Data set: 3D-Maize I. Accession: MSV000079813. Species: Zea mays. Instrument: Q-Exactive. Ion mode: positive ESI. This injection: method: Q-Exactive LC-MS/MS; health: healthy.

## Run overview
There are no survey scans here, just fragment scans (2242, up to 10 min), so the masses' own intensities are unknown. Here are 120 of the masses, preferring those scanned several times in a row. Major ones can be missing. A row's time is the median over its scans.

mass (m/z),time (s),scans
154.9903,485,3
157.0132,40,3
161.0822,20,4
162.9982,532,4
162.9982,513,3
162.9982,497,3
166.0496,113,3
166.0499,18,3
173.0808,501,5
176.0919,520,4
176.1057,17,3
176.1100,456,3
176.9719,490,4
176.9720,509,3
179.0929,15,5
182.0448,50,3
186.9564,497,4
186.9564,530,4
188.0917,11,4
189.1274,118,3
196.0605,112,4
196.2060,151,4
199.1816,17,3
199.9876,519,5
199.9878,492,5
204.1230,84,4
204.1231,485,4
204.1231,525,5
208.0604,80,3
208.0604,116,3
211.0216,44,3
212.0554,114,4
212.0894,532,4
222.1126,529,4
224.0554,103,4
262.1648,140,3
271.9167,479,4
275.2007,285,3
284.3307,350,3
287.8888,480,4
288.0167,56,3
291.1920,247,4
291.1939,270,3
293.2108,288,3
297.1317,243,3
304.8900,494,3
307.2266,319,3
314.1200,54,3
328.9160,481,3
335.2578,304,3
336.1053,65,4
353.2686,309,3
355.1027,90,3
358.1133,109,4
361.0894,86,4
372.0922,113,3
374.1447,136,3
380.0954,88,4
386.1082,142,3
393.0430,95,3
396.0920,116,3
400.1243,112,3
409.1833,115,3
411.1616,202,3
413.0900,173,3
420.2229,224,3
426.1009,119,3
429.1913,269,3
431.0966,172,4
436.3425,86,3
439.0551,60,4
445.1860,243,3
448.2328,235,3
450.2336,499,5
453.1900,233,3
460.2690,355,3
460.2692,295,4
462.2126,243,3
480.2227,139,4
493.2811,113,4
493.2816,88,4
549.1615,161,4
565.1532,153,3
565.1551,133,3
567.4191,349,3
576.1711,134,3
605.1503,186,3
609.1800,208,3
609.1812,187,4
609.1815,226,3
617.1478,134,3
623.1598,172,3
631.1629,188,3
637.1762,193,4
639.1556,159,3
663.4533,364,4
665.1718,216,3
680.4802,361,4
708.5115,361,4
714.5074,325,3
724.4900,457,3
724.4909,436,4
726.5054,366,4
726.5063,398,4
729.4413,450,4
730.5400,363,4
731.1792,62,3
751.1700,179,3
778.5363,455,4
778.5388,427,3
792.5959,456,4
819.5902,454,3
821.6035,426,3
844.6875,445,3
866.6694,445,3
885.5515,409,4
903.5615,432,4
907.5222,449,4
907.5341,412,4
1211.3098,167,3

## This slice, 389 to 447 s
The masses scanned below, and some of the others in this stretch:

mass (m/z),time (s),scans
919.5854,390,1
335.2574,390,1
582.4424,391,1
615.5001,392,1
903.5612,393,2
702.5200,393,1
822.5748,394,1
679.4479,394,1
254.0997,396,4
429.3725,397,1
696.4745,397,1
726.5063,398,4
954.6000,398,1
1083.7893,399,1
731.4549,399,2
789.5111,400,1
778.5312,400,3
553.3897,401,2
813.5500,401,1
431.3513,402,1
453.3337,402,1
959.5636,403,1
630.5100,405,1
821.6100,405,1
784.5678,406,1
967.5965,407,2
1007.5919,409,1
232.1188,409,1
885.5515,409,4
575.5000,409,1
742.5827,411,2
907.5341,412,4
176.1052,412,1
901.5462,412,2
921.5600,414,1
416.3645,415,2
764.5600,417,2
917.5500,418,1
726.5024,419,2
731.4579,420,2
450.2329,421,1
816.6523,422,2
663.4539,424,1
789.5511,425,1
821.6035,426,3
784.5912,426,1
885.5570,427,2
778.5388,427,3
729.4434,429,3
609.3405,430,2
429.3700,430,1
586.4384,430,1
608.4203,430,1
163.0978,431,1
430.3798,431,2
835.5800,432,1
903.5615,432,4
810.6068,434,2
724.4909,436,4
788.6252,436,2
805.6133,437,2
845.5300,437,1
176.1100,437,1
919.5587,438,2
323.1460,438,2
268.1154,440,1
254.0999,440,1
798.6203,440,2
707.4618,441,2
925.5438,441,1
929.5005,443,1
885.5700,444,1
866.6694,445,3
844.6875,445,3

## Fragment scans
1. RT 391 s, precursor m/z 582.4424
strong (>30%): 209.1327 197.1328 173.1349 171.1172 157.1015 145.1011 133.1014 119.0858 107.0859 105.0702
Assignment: Small ions: 171.1172 C13H15+, 157.1015 C12H13+, 145.1011 C11H13+, 133.1014 C10H13+, 119.0858 C9H11+, 107.0859 C8H11+, 105.0702 C8H9+. Candidate ion formulas, none certain: C39H56N3O+ 0.25.

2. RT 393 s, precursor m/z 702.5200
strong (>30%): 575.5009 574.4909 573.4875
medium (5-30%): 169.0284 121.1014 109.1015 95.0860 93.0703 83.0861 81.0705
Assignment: Small ions: 121.1014 C9H13+, 109.1015 C8H13+, 95.0860 C7H11+, 93.0703 C7H9+, 83.0861 C6H11+, 81.0705 C6H9+.

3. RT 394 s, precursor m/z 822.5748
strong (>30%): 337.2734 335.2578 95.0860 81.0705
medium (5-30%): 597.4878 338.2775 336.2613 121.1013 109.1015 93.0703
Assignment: Small ions: 121.1013 C9H13+, 109.1015 C8H13+, 95.0860 C7H11+, 93.0703 C7H9+, 81.0705 C6H9+.

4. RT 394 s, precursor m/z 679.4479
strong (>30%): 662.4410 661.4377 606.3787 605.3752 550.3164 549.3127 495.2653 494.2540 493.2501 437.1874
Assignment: Best ion formula, uncertain: C42H64O5P+. A better scan would help confirm this. (p = 0.63).
Peak formulas, by exact mass: m/z 661.4377 C42H62O4P+ (loss of H2O) | m/z 605.3752 C38H54O4P+ (loss of C4H10O) | m/z 549.3127 C34H46O4P+ | m/z 495.2653 C30H40O4P+ | m/z 493.2501 C30H38O4P+ | m/z 437.1874 C26H30O4P+

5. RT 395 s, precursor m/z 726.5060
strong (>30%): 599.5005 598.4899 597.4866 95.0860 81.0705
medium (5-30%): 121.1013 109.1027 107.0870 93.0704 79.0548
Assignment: The ion is C40H73NO8P+. (p = 0.98). Class: Glycerophospholipids.
Peak formulas, by exact mass: m/z 121.1013 C9H13+ | m/z 95.0860 C7H11+ | m/z 93.0704 C7H9+ | m/z 81.0705 C6H9+ | m/z 79.0548 C6H7+

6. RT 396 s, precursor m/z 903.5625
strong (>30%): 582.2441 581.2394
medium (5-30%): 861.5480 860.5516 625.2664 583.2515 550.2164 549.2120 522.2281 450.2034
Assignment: Best ion formula, uncertain: C55H75N4O7+. Another ion of the same compound would help confirm this. (p = 0.63).
Peak formulas, by exact mass: m/z 625.2664 C35H37N4O7+ | m/z 581.2394 C33H33N4O6+ | m/z 549.2120 C32H29N4O5+ | m/z 522.2281 C33H32NO5+ | m/z 450.2034 C25H28N3O5+

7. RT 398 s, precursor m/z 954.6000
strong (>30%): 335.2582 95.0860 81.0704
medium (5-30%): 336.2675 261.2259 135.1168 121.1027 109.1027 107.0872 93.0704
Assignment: Small ions: 135.1168 C10H15+, 95.0860 C7H11+, 93.0704 C7H9+, 81.0704 C6H9+.

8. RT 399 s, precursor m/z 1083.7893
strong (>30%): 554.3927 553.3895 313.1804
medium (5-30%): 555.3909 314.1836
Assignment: Best ion formula, uncertain: C60H116NaO10S2+. Another ion of the same compound would help confirm this. Some main peaks are unassigned, so the spectrum may be mixed.

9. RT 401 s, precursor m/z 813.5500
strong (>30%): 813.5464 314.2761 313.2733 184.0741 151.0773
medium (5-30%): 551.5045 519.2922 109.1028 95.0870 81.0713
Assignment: Unassigned.

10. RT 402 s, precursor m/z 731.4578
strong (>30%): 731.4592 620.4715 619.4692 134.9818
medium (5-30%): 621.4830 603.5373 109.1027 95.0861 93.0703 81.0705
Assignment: Small ions: 95.0861 C7H11+, 93.0703 C7H9+, 81.0705 C6H9+.

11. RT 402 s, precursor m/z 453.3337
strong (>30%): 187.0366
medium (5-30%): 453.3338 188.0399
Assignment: Best ion formula, uncertain: C28H46NaO3+. (p = 0.58).
Structure candidates for C28H46O3 [M+Na]+, most likely first: 11% Cc1c(O)cc2c(c1C=O)OC(C)(CCCC(C)CCCC(C)CCCC(C)C)CC2 | 10% Cc1cc(O)c(C=O)c2c1OC(C)(CCCC(C)CCCC(C)CCCC(C)C)CC2 | 6% CC(=O)c1c(O)ccc2c1OC(C)(CCCC(C)CCCC(C)CCCC(C)C)CC2 | 4% CC(=O)c1cc2c(cc1O)OC(C)(CCCC(C)CCCC(C)CCCC(C)C)CC2 | 69% not listed
Peak formulas, by exact mass: m/z 453.3338 precursor | m/z 187.0366 C9H8NaO3+

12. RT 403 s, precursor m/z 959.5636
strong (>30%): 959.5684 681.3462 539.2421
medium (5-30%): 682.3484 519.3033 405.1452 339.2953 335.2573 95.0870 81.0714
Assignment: Not annotated.

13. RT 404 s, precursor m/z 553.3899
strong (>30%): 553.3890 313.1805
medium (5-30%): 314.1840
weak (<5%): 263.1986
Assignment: Ion C30H58NaO5S+, likely [M+Na]+ of C30H58O5S; structure open. (p = 0.71).
Structure candidates for C30H58O5S [M+Na]+, most likely first: 37% Didodecyl 3,3'-sulphinylbispropionate, CCCCCCCCCCCCOC(=O)CC[S+]([O-])CCC(=O)OCCCCCCCCCCCC | 63% not listed
Peak formulas, by exact mass: m/z 553.3890 precursor | m/z 313.1805 C15H30NaO3S+ | m/z 263.1986 C15H28NaO2+

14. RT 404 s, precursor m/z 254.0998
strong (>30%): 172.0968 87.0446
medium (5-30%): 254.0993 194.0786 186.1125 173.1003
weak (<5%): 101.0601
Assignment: Tentatively 2-[acetyl(2-acetyloxyethyl)amino]ethyl acetate, CC(=O)OCCN(CCOC(C)=O)C(C)=O (C10H17NO5, [M+Na]+). (p = 0.65).
Structure candidates for C10H17NO5 [M+Na]+, most likely first: 65% 2-[acetyl(2-acetyloxyethyl)amino]ethyl acetate, CC(=O)OCCN(CCOC(C)=O)C(C)=O | 35% not listed
Peak formulas, by exact mass: m/z 254.0993 precursor | m/z 194.0786 C8H13NNaO3+ (loss of C2H4O2) | m/z 186.1125 C9H16NO3+ (loss of CHNaO2) | m/z 172.0968 C8H14NO3+ (loss of C2H3NaO2) | m/z 101.0601 C5H9O2+ | m/z 87.0446 C4H7O2+

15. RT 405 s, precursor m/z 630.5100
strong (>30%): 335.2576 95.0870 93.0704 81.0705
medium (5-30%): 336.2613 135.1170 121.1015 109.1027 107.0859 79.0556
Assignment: Best ion formula, uncertain: C39H68NO5+.
Peak formulas, by exact mass: m/z 335.2576 C21H35O3+ | m/z 135.1170 C10H15+ | m/z 121.1015 C9H13+ | m/z 107.0859 C8H11+ | m/z 93.0704 C7H9+ | m/z 81.0705 C6H9+

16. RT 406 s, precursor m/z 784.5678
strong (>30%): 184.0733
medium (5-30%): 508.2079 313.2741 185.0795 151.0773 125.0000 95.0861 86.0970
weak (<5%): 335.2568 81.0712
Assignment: Small ions: 95.0861 C7H11+, 86.0970 C5H12N+. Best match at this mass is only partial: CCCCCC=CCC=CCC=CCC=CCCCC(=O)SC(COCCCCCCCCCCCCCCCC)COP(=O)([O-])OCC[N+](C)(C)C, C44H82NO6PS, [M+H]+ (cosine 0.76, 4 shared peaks).

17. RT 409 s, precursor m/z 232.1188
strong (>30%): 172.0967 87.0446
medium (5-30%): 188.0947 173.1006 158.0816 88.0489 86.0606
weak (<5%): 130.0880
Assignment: Tentatively 2-[acetyl(2-acetyloxyethyl)amino]ethyl acetate, CC(=O)OCCN(CCOC(C)=O)C(C)=O (C10H17NO5, [M+H]+). (p = 0.52). Class: Carboxylic acids and derivatives.
Structure candidates for C10H17NO5 [M+H]+, most likely first: 52% 2-[acetyl(2-acetyloxyethyl)amino]ethyl acetate, CC(=O)OCCN(CCOC(C)=O)C(C)=O | 48% not listed
Peak formulas, by exact mass: m/z 172.0967 C8H14NO3+ (loss of C2H4O2) | m/z 158.0816 C7H12NO3+ (loss of C3H6O2) | m/z 87.0446 C4H7O2+ | m/z 86.0606 C4H8NO+

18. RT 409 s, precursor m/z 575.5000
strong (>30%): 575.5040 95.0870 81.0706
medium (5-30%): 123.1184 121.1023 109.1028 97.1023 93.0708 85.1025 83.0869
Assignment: Small ions: 93.0708 C7H9+, 81.0706 C6H9+.

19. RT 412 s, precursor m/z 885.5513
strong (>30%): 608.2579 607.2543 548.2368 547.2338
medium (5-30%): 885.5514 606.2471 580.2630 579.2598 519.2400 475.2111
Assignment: Ion C55H73N4O6+, likely [M+H]+ of C55H72N4O6; structure open. (p = 0.89). Class: Tetrapyrroles and derivatives.
Peak formulas, by exact mass: m/z 885.5514 precursor | m/z 607.2543 C35H35N4O6+ | m/z 606.2471 C35H34N4O6+• | m/z 579.2598 C34H35N4O5+ | m/z 547.2338 C33H31N4O4+ | m/z 519.2400 C32H31N4O3+

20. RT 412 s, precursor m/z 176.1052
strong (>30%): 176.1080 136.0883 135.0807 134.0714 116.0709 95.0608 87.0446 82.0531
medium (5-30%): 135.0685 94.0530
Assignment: Best ion formula, uncertain: C11H14NO+.

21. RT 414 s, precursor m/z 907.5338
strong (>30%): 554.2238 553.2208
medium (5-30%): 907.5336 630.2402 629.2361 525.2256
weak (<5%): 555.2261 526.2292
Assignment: Comes out with scan 19, and the two masses fit one molecule, C55H72N4O6, as [M+H]+ there and [M+Na]+ here. So this ion is probably C55H72N4NaO6+.
Structure candidates for C55H72N4O6 [M+Na]+, most likely first: 13% Pheophytin-b, C=Cc1c(C)c2cc3nc(c4c5[nH]c(cc6nc(cc1[nH]2)C(C=O)=C6CC)c(C)c5C(=O)C4C(=O)OC)C(CCC(=O)OCC=C(C)CCCC(C)CCCC(C)CCCC(C)C)C3C | 87% not listed
Peak formulas, by exact mass: m/z 907.5336 precursor | m/z 629.2361 C35H34N4NaO6+ | m/z 553.2208 C33H30N4NaO3+

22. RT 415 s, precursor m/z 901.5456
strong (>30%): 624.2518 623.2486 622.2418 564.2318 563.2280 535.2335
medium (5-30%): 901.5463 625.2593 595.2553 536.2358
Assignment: Best ion formula, uncertain: C55H73N4O7+. (p = 0.51).
Structure candidates for C55H72N4O7 [M+H]+, most likely first: 27% C=CC1=C(C)C2=NC1=CC1=NC(=C(CC)C1=CO)C=c1[nH]c3c(c1C)C(=O)C(O)(C(=O)OC)C=3C1=NC(=C2)C(C)C1CCC(=O)OCC=C(C)CCCC(C)CCCC(C)CCCC(C)C | 73% not listed
Peak formulas, by exact mass: m/z 901.5463 precursor | m/z 623.2486 C35H35N4O7+ | m/z 622.2418 C35H34N4O7+• | m/z 595.2553 C34H35N4O6+ | m/z 563.2280 C33H31N4O5+ | m/z 535.2335 C32H31N4O4+

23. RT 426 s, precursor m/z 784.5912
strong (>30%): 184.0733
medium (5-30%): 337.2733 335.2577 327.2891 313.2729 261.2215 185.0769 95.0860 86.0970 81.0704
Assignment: Lipid: MGDG 17:0_18:3 (C44H78O10, [M+NH4]+).
Peak formulas, by exact mass: m/z 337.2733 C21H37O3+ | m/z 335.2577 C21H35O3+ | m/z 327.2891 C20H39O3+ | m/z 313.2729 C19H37O3+ | m/z 261.2215 C18H29O+ | m/z 95.0860 C7H11+ | m/z 81.0704 C6H9+

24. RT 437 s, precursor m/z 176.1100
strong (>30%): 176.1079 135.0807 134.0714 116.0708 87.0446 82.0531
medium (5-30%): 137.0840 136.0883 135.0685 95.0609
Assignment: No confident match or formula.

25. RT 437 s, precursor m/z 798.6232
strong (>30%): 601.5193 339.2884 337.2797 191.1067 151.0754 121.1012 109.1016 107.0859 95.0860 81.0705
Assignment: Small ions: 121.1012 C9H13+, 109.1016 C8H13+, 107.0859 C8H11+, 95.0860 C7H11+, 81.0705 C6H9+.

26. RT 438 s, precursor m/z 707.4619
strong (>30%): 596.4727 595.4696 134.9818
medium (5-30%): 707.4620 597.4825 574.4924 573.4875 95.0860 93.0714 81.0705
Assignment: Ion C38H69NaO8P+, likely [M+Na]+ of C38H69O8P; structure open. A better scan would help confirm this. (p = 0.74).
Structure candidates for C38H69O8P [M+Na]+, most likely first: 16% CCC=CCC=CCC=CCCCCCCCC(=O)OC(COC(=O)CCCCCCCCCCCCCCC)COP(=O)(O)OC | 9% CCC=CCC=CCC=CCCCCCCCCCC(=O)OC(COC(=O)CCCCCCCCCCCCC)COP(=O)(O)OC | 4% CCCCC=CCC=CCCCCCCCC(=O)OC(COC(=O)CCCCCCCC=CCCCCCCC)COP(=O)(O)OC | 71% not listed
Peak formulas, by exact mass: m/z 707.4620 precursor | m/z 134.9818 CH5NaO4P+ | m/z 95.0860 C7H11+ | m/z 81.0705 C6H9+

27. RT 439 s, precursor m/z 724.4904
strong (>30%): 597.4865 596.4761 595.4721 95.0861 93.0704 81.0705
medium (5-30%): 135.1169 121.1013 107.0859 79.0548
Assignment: Best ion formula, uncertain: C40H71NO8P+. (p = 0.86).
Peak formulas, by exact mass: m/z 597.4865 C39H65O4+ | m/z 135.1169 C10H15+ | m/z 121.1013 C9H13+ | m/z 107.0859 C8H11+ | m/z 95.0861 C7H11+ | m/z 93.0704 C7H9+ | m/z 81.0705 C6H9+ | m/z 79.0548 C6H7+

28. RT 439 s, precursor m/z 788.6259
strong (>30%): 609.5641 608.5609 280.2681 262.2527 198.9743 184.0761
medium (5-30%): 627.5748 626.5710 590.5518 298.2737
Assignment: No annotation.

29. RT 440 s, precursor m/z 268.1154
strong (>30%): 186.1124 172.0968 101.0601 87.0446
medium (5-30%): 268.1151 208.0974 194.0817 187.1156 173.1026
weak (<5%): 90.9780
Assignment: Ion C11H19NNaO5+, likely [M+Na]+ of C11H19NO5; structure open. (p = 0.83). Class: Carboxylic acids and derivatives. Another ion of the same compound would help confirm this.
Peak formulas, by exact mass: m/z 268.1151 precursor | m/z 208.0974 C11H14NO3+ | m/z 194.0817 C10H12NO3+ | m/z 186.1124 C9H16NO3+ (loss of C2H3NaO2) | m/z 172.0968 C8H14NO3+ (loss of C3H5NaO2) | m/z 101.0601 C5H9O2+ | m/z 87.0446 C4H7O2+

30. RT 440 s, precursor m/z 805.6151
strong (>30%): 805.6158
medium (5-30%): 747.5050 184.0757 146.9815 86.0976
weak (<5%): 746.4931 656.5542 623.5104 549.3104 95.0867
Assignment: No annotation.

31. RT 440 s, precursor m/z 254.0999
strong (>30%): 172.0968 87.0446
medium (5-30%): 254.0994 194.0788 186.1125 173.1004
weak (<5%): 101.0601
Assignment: Tentatively 2-[acetyl(2-acetyloxyethyl)amino]ethyl acetate, CC(=O)OCCN(CCOC(C)=O)C(C)=O (C10H17NO5, [M+Na]+). (p = 0.65). Class: Carboxylic acids and derivatives.
Structure candidates for C10H17NO5 [M+Na]+, most likely first: 65% 2-[acetyl(2-acetyloxyethyl)amino]ethyl acetate, CC(=O)OCCN(CCOC(C)=O)C(C)=O | 35% not listed
Peak formulas, by exact mass: m/z 254.0994 precursor | m/z 194.0788 C8H13NNaO3+ (loss of C2H4O2) | m/z 186.1125 C9H16NO3+ (loss of CHNaO2) | m/z 172.0968 C8H14NO3+ (loss of C2H3NaO2) | m/z 101.0601 C5H9O2+ | m/z 87.0446 C4H7O2+

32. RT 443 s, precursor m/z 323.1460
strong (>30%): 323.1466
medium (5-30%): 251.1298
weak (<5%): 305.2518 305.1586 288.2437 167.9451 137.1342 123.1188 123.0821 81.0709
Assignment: Best ion formula, uncertain: C15H24NaO6+. A better scan would help confirm this.

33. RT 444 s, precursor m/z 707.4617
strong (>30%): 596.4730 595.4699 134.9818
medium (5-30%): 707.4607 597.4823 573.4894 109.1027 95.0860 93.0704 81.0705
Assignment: Ion C38H69NaO8P+, likely [M+Na]+ of C38H69O8P; structure open. (p = 0.88). Class: Glycerophospholipids. A better scan would help confirm this.
Structure candidates for C38H69O8P [M+Na]+, most likely first: 26% CCC=CCC=CCC=CCCCCCCCC(=O)OC(COC(=O)CCCCCCCCCCCCCCC)COP(=O)(O)OC | 3% CCC=CCC=CCC=CCCCCCCCC(=O)OCC(COP(=O)(O)OC)OC(=O)CCCCCCCCCCCCCCC (in silico) | 3% CCCCC=CCC=CCCCCCCCC(=O)OC(COC(=O)CCCCCCCC=CCCCCCCC)COP(=O)(O)OC | 68% not listed
Peak formulas, by exact mass: m/z 707.4607 precursor | m/z 573.4894 C37H65O4+ | m/z 134.9818 CH5NaO4P+ | m/z 95.0860 C7H11+ | m/z 93.0704 C7H9+ | m/z 81.0705 C6H9+

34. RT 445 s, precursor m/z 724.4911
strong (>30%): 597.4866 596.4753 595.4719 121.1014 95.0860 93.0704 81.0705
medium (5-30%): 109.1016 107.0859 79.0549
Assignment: Best ion formula, uncertain: C40H71NO8P+. (p = 0.86).
Peak formulas, by exact mass: m/z 597.4866 C39H65O4+ | m/z 121.1014 C9H13+ | m/z 109.1016 C8H13+ | m/z 107.0859 C8H11+ | m/z 95.0860 C7H11+ | m/z 93.0704 C7H9+ | m/z 81.0705 C6H9+ | m/z 79.0549 C6H7+

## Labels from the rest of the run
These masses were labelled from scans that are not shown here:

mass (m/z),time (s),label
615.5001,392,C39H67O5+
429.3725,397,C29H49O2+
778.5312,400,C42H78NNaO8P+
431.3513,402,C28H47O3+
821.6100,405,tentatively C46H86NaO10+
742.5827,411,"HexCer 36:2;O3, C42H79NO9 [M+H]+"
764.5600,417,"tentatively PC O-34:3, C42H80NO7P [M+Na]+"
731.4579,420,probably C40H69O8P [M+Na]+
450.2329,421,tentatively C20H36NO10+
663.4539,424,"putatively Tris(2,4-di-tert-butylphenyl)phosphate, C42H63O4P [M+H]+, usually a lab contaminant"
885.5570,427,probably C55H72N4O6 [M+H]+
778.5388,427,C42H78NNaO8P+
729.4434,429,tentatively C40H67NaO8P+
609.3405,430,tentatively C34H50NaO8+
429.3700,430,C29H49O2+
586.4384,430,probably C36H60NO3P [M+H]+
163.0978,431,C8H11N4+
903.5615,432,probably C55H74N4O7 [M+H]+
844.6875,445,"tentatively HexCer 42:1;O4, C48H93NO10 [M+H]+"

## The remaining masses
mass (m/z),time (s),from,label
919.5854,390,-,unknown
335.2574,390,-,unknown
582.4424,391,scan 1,unknown
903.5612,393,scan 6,tentatively C55H75N4O7+
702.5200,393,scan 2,unknown
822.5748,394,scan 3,unknown
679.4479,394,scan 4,tentatively C42H64O5P+
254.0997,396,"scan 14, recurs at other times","tentatively 2-[acetyl(2-acetyloxyethyl)amino]ethyl acetate, C10H17NO5 [M+Na]+, usually a lab contaminant (perhaps background, or a peak's tail)"
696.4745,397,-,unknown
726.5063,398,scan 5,C40H73NO8P+
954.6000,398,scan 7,unknown
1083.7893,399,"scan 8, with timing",probably [2M+Na]+ of the molecule that gives 553.3897 (C30H58O5S)
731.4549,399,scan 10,unknown
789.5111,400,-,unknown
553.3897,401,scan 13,probably C30H58O5S [M+Na]+
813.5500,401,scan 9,unknown
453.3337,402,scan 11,tentatively C28H46NaO3+
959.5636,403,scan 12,unknown
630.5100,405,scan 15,tentatively C39H68NO5+
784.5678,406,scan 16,unknown
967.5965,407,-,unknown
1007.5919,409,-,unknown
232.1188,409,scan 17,"tentatively 2-[acetyl(2-acetyloxyethyl)amino]ethyl acetate, C10H17NO5 [M+H]+, usually a lab contaminant"
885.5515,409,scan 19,probably C55H72N4O6 [M+H]+
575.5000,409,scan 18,unknown
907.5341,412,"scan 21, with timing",probably [M+Na]+ of the molecule that gives 885.5515 (C55H72N4O6)
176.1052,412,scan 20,tentatively C11H14NO+
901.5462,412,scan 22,tentatively C55H73N4O7+
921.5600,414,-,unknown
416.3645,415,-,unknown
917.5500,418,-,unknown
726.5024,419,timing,probably [M+NH4]+ of the molecule that gives 731.4579 (C40H69O8P)
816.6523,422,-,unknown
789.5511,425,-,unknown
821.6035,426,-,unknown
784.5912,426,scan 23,"MGDG 17:0_18:3, C44H78O10 [M+NH4]+"
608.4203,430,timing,probably [M+Na]+ of the molecule that gives 586.4384 (C36H60NO3P)
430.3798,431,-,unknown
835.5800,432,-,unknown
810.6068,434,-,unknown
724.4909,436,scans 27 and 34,tentatively C40H71NO8P+
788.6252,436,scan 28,unknown
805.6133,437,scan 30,unknown
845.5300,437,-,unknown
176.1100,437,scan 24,unknown
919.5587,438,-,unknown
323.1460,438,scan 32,tentatively C15H24NaO6+
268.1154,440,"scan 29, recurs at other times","probably C11H19NO5 [M+Na]+ (perhaps background, or a peak's tail)"
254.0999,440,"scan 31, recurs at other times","tentatively 2-[acetyl(2-acetyloxyethyl)amino]ethyl acetate, C10H17NO5 [M+Na]+, usually a lab contaminant (perhaps background, or a peak's tail)"
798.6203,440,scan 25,unknown
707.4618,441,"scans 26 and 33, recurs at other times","probably C38H69O8P [M+Na]+ (perhaps background, or a peak's tail)"
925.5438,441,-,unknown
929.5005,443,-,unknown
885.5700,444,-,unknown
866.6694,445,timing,probably [M+Na]+ of the molecule that gives 844.6875 (tentatively HexCer 42:1;O4)

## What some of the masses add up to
- At 401 s, 2 masses probably come from one molecule, C30H58O5S: 553.3897 [M+Na]+ and 1083.7893 [2M+Na]+.
- At 409 s, 2 masses probably come from one molecule, C55H72N4O6: 885.5515 [M+H]+ and 907.5341 [M+Na]+.
- At 420 s, 2 masses probably come from one molecule, C40H69O8P: 731.4579 [M+Na]+ and 726.5024 [M+NH4]+.
- At 430 s, 2 masses probably come from one molecule, C36H60NO3P: 586.4384 [M+H]+ and 608.4203 [M+Na]+.
- At 445 s, 2 masses probably come from one molecule, tentatively HexCer 42:1;O4 (C48H93NO10): 844.6875 [M+H]+ and 866.6694 [M+Na]+.